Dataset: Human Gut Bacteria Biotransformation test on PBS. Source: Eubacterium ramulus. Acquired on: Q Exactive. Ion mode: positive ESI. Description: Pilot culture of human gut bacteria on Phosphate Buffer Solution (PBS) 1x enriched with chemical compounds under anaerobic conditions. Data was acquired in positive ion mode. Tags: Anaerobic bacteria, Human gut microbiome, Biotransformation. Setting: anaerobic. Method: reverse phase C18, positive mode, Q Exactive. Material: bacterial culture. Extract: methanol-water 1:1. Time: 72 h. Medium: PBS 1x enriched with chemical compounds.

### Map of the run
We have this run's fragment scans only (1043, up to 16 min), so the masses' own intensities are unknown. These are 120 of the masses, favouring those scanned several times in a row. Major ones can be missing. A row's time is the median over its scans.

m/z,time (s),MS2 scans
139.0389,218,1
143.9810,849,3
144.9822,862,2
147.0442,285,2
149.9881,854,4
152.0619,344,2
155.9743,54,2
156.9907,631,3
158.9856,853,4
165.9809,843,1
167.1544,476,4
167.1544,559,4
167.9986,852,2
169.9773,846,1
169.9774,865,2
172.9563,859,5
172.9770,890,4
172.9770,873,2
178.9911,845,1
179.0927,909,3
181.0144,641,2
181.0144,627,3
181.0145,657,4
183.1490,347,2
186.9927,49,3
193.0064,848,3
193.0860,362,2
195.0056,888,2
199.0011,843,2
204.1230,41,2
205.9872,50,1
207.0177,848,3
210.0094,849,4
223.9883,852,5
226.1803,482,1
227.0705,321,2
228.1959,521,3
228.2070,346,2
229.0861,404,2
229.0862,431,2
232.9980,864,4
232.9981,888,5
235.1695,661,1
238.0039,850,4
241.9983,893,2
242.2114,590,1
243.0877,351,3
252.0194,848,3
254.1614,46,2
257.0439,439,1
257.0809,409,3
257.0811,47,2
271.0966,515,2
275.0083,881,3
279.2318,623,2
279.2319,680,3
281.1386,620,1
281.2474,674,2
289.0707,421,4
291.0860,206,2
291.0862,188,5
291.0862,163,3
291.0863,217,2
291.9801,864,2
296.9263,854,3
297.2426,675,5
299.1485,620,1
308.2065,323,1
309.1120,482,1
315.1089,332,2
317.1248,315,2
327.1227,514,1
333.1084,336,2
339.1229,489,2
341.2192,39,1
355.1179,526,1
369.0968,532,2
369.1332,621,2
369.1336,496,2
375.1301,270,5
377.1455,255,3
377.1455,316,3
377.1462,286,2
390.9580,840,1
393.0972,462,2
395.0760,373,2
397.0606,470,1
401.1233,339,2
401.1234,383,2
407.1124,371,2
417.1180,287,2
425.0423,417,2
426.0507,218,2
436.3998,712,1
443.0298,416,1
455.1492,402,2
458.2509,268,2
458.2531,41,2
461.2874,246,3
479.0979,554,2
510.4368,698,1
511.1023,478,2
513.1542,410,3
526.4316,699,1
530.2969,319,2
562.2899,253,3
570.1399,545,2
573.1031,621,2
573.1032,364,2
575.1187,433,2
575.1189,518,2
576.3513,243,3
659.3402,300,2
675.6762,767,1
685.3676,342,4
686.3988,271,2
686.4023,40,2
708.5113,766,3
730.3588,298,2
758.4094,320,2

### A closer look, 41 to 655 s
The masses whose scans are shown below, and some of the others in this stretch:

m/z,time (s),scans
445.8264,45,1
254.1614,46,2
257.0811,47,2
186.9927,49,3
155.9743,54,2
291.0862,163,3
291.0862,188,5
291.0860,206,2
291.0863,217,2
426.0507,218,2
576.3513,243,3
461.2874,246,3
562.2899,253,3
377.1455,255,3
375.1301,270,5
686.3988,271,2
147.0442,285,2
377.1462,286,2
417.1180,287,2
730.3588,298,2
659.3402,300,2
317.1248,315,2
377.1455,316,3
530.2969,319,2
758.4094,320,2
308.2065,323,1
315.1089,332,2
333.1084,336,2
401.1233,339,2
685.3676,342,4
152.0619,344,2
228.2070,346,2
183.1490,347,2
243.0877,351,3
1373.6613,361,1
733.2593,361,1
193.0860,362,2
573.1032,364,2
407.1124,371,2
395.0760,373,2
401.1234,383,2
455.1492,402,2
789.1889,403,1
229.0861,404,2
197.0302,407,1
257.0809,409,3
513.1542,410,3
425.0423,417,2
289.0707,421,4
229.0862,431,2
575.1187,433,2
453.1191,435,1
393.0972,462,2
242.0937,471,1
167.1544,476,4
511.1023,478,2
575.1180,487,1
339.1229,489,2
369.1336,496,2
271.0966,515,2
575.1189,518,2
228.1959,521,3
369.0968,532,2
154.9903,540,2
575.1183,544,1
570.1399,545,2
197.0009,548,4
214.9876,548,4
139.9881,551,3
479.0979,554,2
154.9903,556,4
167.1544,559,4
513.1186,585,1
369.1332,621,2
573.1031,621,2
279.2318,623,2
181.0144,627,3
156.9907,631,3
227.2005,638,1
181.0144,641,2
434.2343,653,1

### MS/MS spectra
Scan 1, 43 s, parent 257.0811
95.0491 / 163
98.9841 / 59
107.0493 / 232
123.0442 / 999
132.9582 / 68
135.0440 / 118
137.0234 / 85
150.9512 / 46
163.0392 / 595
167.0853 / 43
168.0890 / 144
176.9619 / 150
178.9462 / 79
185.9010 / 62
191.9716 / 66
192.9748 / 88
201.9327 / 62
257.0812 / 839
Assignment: [M+H]+ of C15H12O4, probably Dihydrodaidzein, O=C1c2ccc(O)cc2OCC1c1ccc(O)cc1. Confidence 0.84.
Ranked candidates for C15H12O4 [M+H]+: Dihydrodaidzein, O=C1c2ccc(O)cc2OCC1c1ccc(O)cc1 84% | 4,6-dihydroxy-2-(4-hydroxyphenyl)-2,3-dihydroinden-1-one, O=C1c2cc(O)cc(O)c2CC1c1ccc(O)cc1 3% | something else 13%
Peak formulas, by exact mass: 257.0812 = precursor | 167.0853 = C13H11+ loss of C2H2O4 | 163.0392 = C9H7O3+ loss of C6H6O | 137.0234 = C7H5O3+ | 135.0440 = C8H7O2+ | 123.0442 = C7H7O2+ | 107.0493 = C7H7O+ | 95.0491 = C6H7O+

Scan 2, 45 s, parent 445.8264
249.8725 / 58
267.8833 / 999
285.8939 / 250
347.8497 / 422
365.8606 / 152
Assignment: Likely inorganic or metal-containing ion. Confidence 0.80.

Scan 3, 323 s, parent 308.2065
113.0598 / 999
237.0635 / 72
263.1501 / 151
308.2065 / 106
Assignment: Best ion formula, uncertain: C14H30NO6+. Confidence 0.84.
Peak formulas, by exact mass: 308.2065 = precursor | 263.1501 = C12H23O6+ loss of C2H7N | 113.0598 = C6H9O2+

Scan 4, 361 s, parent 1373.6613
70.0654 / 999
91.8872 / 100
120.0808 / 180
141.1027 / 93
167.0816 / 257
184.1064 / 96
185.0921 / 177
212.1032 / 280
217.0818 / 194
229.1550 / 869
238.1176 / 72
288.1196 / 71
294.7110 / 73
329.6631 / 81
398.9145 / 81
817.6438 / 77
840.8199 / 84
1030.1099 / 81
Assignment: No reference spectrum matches. Formula: undetermined.

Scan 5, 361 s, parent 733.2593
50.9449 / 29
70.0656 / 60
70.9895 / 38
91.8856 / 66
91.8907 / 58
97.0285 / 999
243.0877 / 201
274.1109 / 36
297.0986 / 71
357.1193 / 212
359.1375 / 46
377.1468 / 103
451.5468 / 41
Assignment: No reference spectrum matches. Formula: undetermined.

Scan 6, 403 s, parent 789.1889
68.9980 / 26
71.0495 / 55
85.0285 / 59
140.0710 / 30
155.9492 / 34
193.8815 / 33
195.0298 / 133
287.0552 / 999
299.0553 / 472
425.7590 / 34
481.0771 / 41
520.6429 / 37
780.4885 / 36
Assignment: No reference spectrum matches. Formula: undetermined.

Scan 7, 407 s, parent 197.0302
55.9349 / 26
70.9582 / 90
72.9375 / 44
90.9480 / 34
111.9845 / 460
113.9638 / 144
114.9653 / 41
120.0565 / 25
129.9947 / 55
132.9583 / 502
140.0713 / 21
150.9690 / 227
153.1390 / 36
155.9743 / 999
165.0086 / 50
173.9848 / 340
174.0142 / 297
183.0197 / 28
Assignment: Likely inorganic or metal-containing ion. Confidence 0.80.

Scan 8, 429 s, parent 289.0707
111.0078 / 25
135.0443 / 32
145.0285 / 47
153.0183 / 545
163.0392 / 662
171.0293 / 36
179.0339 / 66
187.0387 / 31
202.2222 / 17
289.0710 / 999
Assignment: C15H12O6, seen as [M+H]+. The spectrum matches Eriodictyol, O=C1CC(c2ccc(O)c(O)c2)Oc2cc(O)cc(O)c21 (MSI level 2). The isomer O=C1c2cc(O)cc(O)c2OCC1c1ccc(O)c(O)c1 fits about as well. Class: Phenylpropanoids and polyketides / Flavonoids.
Peak formulas, by exact mass: 289.0710 = precursor | 187.0387 = C11H7O3+ | 179.0339 = C9H7O4+ | 171.0293 = C7H7O5+ | 163.0392 = C9H7O3+ | 153.0183 = C7H5O4+ | 145.0285 = C9H5O2+ | 135.0443 = C8H7O2+ | 111.0078 = C5H3O3+

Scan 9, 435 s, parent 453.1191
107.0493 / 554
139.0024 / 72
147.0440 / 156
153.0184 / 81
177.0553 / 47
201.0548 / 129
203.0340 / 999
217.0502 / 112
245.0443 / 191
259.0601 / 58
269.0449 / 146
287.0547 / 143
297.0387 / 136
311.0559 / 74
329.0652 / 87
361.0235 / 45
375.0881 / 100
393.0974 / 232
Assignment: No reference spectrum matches. Candidate ion formulas, none certain: C24H21O9+ 0.44; C25H17N4O5+ 0.14. Neutral losses: C2H4O2 to 393.0974.

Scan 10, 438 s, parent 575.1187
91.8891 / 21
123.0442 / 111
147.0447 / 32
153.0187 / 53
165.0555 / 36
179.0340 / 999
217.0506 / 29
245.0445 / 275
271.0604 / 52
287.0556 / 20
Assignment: Composition C30H23O12+; not identified further. Confidence 0.97. Likely class: Flavonoids.
Peak formulas, by exact mass: 271.0604 = C15H11O5+ | 245.0445 = C13H9O5+ | 179.0340 = C9H7O4+ | 153.0187 = C7H5O4+ | 123.0442 = C7H7O2+

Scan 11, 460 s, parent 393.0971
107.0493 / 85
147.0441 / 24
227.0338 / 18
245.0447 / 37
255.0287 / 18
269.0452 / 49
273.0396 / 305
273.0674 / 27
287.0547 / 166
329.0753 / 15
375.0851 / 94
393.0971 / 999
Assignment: Best ion formula, uncertain: C22H17O7+. Confidence 0.80.
Peak formulas, by exact mass: 393.0971 = precursor | 375.0851 = C22H15O6+ loss of H2O | 287.0547 = C15H11O6+ | 273.0396 = C14H9O6+ | 269.0452 = C15H9O5+ | 245.0447 = C13H9O5+ | 227.0338 = C13H7O4+ | 147.0441 = C9H7O2+ | 107.0493 = C7H7O+

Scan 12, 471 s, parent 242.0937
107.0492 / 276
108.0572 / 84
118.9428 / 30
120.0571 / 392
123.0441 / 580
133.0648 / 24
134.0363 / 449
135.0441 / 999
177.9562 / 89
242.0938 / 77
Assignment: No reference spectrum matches. Candidate ion formulas, none certain: C12H17ClNO2+ 0.29.

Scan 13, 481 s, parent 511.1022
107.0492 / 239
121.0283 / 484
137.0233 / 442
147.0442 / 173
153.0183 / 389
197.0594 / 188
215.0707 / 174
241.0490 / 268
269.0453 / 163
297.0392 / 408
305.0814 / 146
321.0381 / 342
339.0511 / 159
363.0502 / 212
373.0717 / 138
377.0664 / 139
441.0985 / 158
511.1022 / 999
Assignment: Composition C29H19O9+; not identified further. Confidence 0.95.
Peak formulas, by exact mass: 511.1022 = precursor | 441.0985 = C26H17O7+ loss of C3H2O2 | 377.0664 = C21H13O7+ | 373.0717 = C22H13O6+ | 363.0502 = C20H11O7+ | 339.0511 = C18H11O7+ | 305.0814 = C19H13O4+ | 297.0392 = C16H9O6+ | 269.0453 = C15H9O5+ | 241.0490 = C14H9O4+ | 215.0707 = C13H11O3+ | 197.0594 = C13H9O2+ | 153.0183 = C7H5O4+ | 147.0442 = C9H7O2+ | 137.0233 = C7H5O3+ | 121.0283 = C7H5O2+ | 107.0492 = C7H7O+

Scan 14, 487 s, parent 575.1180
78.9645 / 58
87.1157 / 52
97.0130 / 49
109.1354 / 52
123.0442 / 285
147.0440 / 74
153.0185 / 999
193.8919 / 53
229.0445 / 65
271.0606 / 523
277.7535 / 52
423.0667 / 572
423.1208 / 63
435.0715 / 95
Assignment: Ion C30H23O12+, likely [M+H]+ of C30H22O12; structure open. Confidence 0.96.
Peak formulas, by exact mass: 435.0715 = C23H15O9+ | 271.0606 = C15H11O5+ | 153.0185 = C7H5O4+ | 147.0440 = C9H7O2+ | 123.0442 = C7H7O2+

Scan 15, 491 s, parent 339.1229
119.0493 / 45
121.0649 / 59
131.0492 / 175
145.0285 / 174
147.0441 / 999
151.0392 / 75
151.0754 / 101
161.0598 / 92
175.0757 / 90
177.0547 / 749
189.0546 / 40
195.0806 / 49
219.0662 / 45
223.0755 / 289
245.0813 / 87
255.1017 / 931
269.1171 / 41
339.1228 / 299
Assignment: [M+H]+ of Demethoxycurcumin (C20H18O5); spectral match. COc1cc(C=CC(=O)CC(=O)C=Cc2ccc(O)cc2)ccc1O.
Peak formulas, by exact mass: 339.1228 = precursor | 269.1171 = C17H17O3+ loss of C3H2O2 | 255.1017 = C16H15O3+ loss of C4H4O2 | 223.0755 = C15H11O2+ | 219.0662 = C12H11O4+ | 195.0806 = C14H11O+ | 189.0546 = C11H9O3+ | 177.0547 = C10H9O3+ feruloyl acylium | 175.0757 = C11H11O2+ | 161.0598 = C10H9O2+ | 151.0754 = C9H11O2+ | 151.0392 = C8H7O3+ | 147.0441 = C9H7O2+ coumaroyl acylium | 145.0285 = C9H5O2+ | 131.0492 = C9H7O+ | 121.0649 = C8H9O+ | 119.0493 = C8H7O+

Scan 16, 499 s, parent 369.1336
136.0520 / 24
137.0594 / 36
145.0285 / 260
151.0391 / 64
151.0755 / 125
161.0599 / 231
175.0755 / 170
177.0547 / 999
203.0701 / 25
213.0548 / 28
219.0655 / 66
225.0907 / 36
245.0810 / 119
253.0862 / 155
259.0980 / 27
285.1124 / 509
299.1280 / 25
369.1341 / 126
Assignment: [M+H]+, C21H20O6, COc1cc(C=CC(=O)CC(=O)C=Cc2ccc(O)c(OC)c2)ccc1O, curcumin [level 2] The isomer COc1ccc(C=CC(=O)CC(=O)C=Cc2cccc(O)c2OC)cc1O fits about as well.
Peak formulas, by exact mass: 369.1341 = precursor | 299.1280 = C18H19O4+ loss of C3H2O2 | 285.1124 = C17H17O4+ loss of C4H4O2 | 253.0862 = C16H13O3+ | 245.0810 = C14H13O4+ | 225.0907 = C15H13O2+ | 219.0655 = C12H11O4+ | 213.0548 = C13H9O3+ | 203.0701 = C12H11O3+ | 177.0547 = C10H9O3+ | 175.0755 = C11H11O2+ | 161.0599 = C10H9O2+ | 151.0755 = C9H11O2+ | 151.0391 = C8H7O3+ | 145.0285 = C9H5O2+ | 137.0594 = C8H9O2+

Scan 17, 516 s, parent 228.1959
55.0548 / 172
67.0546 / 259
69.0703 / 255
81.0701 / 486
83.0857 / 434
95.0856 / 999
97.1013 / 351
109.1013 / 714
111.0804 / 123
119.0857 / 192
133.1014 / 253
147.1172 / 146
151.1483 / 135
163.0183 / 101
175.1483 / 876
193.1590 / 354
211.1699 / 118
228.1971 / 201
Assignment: Composition C13H26NO2+; not identified further. Confidence 1.00. Likely class: Fatty Acyls.
Peak formulas, by exact mass: 228.1971 = precursor | 211.1699 = C13H23O2+ loss of NH3 | 193.1590 = C13H21O+ loss of H2O + NH3 | 175.1483 = C13H19+ loss of 2 H2O + NH3 | 151.1483 = C11H19+ loss of C2H7NO2 | 147.1172 = C11H15+ | 133.1014 = C10H13+ | 119.0857 = C9H11+ | 111.0804 = C7H11O+ | 109.1013 = C8H13+ | 97.1013 = C7H13+ | 95.0856 = C7H11+ | 83.0857 = C6H11+ | 81.0701 = C6H9+ | 69.0703 = C5H9+ | 67.0546 = C5H7+ | 55.0548 = C4H7+

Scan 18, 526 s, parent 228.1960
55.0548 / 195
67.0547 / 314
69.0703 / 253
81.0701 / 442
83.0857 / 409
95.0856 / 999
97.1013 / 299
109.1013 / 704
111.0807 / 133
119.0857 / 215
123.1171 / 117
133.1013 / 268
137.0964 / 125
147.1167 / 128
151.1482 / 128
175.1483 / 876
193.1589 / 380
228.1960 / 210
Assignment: Composition C13H26NO2+; not identified further. Confidence 1.00. Likely class: Fatty Acyls.
Peak formulas, by exact mass: 228.1960 = precursor | 193.1589 = C13H21O+ loss of H2O + NH3 | 175.1483 = C13H19+ loss of 2 H2O + NH3 | 151.1482 = C11H19+ loss of C2H7NO2 | 147.1167 = C11H15+ | 133.1013 = C10H13+ | 123.1171 = C9H15+ | 119.0857 = C9H11+ | 111.0807 = C7H11O+ | 109.1013 = C8H13+ | 97.1013 = C7H13+ | 95.0856 = C7H11+ | 83.0857 = C6H11+ | 81.0701 = C6H9+ | 69.0703 = C5H9+ | 67.0547 = C5H7+ | 55.0548 = C4H7+

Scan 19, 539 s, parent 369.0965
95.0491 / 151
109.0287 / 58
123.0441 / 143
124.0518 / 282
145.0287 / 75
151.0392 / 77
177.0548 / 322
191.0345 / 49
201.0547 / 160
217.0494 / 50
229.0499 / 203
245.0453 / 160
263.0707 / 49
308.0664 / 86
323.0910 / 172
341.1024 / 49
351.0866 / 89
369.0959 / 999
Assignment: Best ion formula, uncertain: C20H17O7+. Confidence 0.67.
Peak formulas, by exact mass: 369.0959 = precursor | 351.0866 = C20H15O6+ loss of H2O | 341.1024 = C19H17O6+ loss of CO | 323.0910 = C19H15O5+ loss of CH2O2 | 263.0707 = C17H11O3+ | 245.0453 = C13H9O5+ | 229.0499 = C13H9O4+ | 217.0494 = C12H9O4+ | 201.0547 = C12H9O3+ | 191.0345 = C10H7O4+ | 177.0548 = C10H9O3+ | 151.0392 = C8H7O3+ | 145.0287 = C9H5O2+ | 124.0518 = C7H8O2+• | 123.0441 = C7H7O2+ | 109.0287 = C6H5O2+ | 95.0491 = C6H7O+

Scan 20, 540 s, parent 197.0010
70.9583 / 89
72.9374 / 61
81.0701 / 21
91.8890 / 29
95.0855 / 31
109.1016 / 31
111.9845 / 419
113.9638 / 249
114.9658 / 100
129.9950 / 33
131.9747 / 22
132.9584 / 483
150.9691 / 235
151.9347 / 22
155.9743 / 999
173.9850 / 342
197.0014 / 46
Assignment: Likely inorganic or metal-containing ion. Confidence 0.80.

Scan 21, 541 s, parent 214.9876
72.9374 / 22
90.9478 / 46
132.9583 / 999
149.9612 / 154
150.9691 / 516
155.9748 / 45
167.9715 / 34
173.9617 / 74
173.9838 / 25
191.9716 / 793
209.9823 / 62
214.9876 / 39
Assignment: Likely inorganic or metal-containing ion. Confidence 0.80.

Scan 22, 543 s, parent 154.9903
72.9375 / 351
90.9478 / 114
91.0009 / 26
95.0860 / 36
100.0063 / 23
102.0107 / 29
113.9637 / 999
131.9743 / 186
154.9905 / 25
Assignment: Likely inorganic or metal-containing ion. Confidence 0.80.

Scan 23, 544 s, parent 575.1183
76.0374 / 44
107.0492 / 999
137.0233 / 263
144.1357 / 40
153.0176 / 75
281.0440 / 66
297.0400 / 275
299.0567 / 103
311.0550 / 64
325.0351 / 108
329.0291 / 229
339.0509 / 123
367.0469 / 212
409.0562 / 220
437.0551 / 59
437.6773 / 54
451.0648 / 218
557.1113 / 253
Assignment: Ion C30H23O12+, likely [M+H]+ of C30H22O12; structure open. Confidence 0.96.
Peak formulas, by exact mass: 451.0648 = C23H15O10+ | 409.0562 = C21H13O9+ | 339.0509 = C18H11O7+ | 329.0291 = C16H9O8+ | 325.0351 = C17H9O7+ | 311.0550 = C17H11O6+ | 297.0400 = C16H9O6+ | 281.0440 = C16H9O5+ | 153.0176 = C7H5O4+ | 137.0233 = C7H5O3+ | 107.0492 = C7H7O+

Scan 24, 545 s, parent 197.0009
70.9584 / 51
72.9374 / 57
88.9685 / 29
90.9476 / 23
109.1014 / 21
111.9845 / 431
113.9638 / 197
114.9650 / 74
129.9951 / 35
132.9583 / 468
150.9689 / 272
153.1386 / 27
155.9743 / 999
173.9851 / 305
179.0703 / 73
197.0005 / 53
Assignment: Likely inorganic or metal-containing ion. Confidence 0.80.

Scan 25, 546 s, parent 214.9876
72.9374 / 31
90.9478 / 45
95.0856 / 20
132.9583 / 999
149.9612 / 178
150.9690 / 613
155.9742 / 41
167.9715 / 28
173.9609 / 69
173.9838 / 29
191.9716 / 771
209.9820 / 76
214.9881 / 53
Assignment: Likely inorganic or metal-containing ion. Confidence 0.80.

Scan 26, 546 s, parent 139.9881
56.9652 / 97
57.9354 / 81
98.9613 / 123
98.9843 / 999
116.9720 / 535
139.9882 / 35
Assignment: Likely inorganic or metal-containing ion. Confidence 0.80.

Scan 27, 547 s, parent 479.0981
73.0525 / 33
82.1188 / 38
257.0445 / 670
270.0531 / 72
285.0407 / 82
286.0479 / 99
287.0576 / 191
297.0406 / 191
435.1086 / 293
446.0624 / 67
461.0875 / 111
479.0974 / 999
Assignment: Ion C25H19O10+, likely [M+H]+ of C25H18O10; structure open. Confidence 0.97.
Ranked candidates for C25H18O10 [M+H]+: COc1cc(C2Oc3cc(O)c4c(=O)cc(-c5ccc(O)cc5)oc4c3OC2C(=O)O)ccc1O (in silico) 12% | COc1cc(C2Oc3cc4oc(-c5ccc(O)cc5)cc(=O)c4c(O)c3OC2C(=O)O)ccc1O (in silico) 9% | something else 79%
Peak formulas, by exact mass: 479.0974 = precursor | 461.0875 = C25H17O9+ loss of H2O | 435.1086 = C24H19O8+ loss of CO2 | 297.0406 = C16H9O6+ | 286.0479 = C15H10O6+• | 270.0531 = C15H10O5+• | 257.0445 = C14H9O5+

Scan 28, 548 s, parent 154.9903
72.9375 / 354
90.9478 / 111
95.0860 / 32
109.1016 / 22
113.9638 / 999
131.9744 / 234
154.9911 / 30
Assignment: Likely inorganic or metal-containing ion. Confidence 0.80.

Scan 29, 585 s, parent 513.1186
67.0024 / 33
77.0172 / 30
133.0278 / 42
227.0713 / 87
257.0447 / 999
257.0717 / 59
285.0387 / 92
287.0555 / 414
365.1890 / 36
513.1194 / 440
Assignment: Ion C29H21O9+, likely [M+H]+ of C29H20O9; structure open. Confidence 0.75.
Peak formulas, by exact mass: 513.1194 = precursor | 287.0555 = C15H11O6+ | 285.0387 = C15H9O6+ | 257.0447 = C14H9O5+ | 227.0713 = C14H11O3+ | 133.0278 = C8H5O2+

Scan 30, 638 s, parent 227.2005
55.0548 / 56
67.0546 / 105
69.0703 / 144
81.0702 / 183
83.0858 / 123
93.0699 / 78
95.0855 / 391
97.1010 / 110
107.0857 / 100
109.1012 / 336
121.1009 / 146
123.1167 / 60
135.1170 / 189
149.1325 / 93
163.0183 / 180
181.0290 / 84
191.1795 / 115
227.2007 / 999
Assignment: Ion C14H27O2+, likely [M+H]+ of C14H26O2; structure open. Confidence 0.88.
Ranked candidates for C14H26O2 [M+H]+: oxacyclopentadecan-8-one, O=C1CCCCCCCOCCCCCC1 6% | 14-hydroxytetradec-9-en-2-one, CC(=O)CCCCCCC=CCCCCO 5% | tetradeca-5,9-diene-1,14-diol, OCCCCC=CCCC=CCCCCO 4% | something else 85%
Peak formulas, by exact mass: 227.2007 = precursor | 191.1795 = C14H23+ loss of 2 H2O | 149.1325 = C11H17+ | 123.1167 = C9H15+ | 121.1009 = C9H13+ | 109.1012 = C8H13+ | 107.0857 = C8H11+ | 97.1010 = C7H13+ | 95.0855 = C7H11+ | 93.0699 = C7H9+ | 83.0858 = C6H11+ | 81.0702 = C6H9+ | 69.0703 = C5H9+ | 67.0546 = C5H7+ | 55.0548 = C4H7+

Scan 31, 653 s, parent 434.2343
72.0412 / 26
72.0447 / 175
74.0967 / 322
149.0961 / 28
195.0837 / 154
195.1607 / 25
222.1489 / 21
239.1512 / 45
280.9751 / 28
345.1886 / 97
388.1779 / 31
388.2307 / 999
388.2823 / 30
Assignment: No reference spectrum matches. Formula: undetermined.

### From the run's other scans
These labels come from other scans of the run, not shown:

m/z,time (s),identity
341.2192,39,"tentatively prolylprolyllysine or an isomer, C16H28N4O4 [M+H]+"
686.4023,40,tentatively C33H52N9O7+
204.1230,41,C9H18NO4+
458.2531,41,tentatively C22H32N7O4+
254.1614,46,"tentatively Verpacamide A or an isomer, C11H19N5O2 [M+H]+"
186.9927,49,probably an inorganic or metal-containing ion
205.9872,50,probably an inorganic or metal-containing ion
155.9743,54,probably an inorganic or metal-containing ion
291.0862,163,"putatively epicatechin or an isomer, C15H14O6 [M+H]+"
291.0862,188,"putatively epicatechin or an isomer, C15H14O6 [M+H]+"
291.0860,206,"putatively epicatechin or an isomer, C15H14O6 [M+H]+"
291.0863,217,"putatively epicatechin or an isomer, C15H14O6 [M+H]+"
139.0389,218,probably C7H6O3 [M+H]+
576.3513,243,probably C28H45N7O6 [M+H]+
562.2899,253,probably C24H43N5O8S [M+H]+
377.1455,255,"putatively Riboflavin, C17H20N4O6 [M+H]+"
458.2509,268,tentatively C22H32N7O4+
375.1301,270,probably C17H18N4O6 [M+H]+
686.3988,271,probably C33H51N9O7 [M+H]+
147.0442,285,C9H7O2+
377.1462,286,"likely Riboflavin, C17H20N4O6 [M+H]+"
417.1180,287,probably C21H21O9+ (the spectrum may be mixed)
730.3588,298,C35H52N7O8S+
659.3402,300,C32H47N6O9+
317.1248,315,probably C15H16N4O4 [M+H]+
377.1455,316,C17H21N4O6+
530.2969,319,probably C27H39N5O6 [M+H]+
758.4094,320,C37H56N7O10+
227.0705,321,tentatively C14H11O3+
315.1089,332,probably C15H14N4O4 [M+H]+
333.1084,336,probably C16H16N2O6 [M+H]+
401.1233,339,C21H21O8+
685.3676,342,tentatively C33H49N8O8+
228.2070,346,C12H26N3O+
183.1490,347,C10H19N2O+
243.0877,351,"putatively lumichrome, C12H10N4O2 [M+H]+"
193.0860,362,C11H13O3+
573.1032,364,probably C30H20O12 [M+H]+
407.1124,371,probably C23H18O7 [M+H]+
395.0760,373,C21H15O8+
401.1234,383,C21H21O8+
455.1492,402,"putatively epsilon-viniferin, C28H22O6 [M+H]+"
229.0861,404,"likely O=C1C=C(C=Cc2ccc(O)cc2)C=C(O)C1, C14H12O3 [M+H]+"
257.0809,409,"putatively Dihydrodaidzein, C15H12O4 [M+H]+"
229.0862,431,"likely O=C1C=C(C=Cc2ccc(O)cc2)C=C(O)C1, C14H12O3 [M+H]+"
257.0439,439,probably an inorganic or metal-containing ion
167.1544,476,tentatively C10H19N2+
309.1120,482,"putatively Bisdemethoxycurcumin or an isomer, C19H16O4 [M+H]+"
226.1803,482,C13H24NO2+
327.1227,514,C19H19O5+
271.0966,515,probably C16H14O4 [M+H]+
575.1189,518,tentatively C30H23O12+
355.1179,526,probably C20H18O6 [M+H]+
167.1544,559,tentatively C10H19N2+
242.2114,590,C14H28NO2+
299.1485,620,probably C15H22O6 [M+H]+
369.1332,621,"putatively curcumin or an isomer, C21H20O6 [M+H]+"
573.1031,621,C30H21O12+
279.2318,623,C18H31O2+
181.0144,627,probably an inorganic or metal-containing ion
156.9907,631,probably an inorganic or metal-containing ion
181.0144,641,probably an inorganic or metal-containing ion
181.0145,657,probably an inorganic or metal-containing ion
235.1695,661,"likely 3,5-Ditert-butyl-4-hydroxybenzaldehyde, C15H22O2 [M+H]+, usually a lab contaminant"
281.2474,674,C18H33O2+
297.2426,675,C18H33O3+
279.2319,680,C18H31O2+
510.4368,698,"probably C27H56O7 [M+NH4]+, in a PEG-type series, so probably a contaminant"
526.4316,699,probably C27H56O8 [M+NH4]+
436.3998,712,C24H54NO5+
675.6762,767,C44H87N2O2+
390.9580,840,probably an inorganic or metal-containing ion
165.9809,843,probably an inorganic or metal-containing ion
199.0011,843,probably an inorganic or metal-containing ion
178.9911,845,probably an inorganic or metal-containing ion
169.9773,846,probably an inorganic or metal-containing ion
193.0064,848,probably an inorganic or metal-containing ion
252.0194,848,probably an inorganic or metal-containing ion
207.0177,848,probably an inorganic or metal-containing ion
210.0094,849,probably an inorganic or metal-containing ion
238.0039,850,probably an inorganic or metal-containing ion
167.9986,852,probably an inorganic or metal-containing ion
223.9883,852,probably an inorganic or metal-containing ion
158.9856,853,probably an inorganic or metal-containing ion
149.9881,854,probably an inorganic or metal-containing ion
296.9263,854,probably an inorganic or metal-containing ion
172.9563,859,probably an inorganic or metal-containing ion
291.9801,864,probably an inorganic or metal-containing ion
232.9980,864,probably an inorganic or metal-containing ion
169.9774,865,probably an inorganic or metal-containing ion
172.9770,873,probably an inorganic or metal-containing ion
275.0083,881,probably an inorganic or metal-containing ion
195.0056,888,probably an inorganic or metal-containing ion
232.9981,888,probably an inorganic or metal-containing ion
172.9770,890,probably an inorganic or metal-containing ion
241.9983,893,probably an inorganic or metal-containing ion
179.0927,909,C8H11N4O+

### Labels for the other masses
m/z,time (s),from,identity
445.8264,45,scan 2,probably an inorganic or metal-containing ion
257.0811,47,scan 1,"likely Dihydrodaidzein, C15H12O4 [M+H]+"
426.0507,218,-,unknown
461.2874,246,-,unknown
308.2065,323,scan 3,tentatively C14H30NO6+
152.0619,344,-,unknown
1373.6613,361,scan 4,unknown
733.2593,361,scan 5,unknown
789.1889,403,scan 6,unknown
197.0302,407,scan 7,probably an inorganic or metal-containing ion
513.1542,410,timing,probably [2M+H]+ of the molecule that gives 257.0809 (putatively Dihydrodaidzein)
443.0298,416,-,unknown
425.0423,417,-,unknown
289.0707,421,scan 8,"putatively Eriodictyol or an isomer, C15H12O6 [M+H]+"
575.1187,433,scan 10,C30H23O12+
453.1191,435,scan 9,unknown
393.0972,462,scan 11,tentatively C22H17O7+
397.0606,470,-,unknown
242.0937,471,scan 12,unknown
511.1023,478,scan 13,C29H19O9+
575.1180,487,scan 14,probably C30H22O12 [M+H]+
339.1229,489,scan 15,"putatively Demethoxycurcumin, C20H18O5 [M+H]+"
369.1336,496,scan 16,"putatively curcumin or an isomer, C21H20O6 [M+H]+"
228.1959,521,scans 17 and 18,C13H26NO2+
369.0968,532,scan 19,tentatively C20H17O7+
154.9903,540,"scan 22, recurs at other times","probably an inorganic or metal-containing ion (perhaps background, or a peak's tail)"
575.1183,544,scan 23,probably C30H22O12 [M+H]+
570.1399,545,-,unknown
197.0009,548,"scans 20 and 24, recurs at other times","probably an inorganic or metal-containing ion (perhaps background, or a peak's tail)"
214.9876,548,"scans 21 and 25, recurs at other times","probably an inorganic or metal-containing ion (perhaps background, or a peak's tail)"
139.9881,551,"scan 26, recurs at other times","probably an inorganic or metal-containing ion (perhaps background, or a peak's tail)"
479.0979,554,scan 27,probably C25H18O10 [M+H]+
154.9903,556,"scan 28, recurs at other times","probably an inorganic or metal-containing ion (perhaps background, or a peak's tail)"
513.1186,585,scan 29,probably C29H20O9 [M+H]+
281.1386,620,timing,probably [M+H-H2O]+ of the molecule that gives 299.1485 (C15H22O6)
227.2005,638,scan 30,probably C14H26O2 [M+H]+
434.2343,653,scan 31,unknown
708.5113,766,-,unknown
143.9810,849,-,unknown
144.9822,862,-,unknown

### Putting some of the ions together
- At 409 s, 2 masses probably come from one molecule, putatively Dihydrodaidzein (C15H12O4): 257.0809 [M+H]+ and 513.1542 [2M+H]+.
- At 620 s, 2 masses probably come from one molecule, C15H22O6: 299.1485 [M+H]+ and 281.1386 [M+H-H2O]+.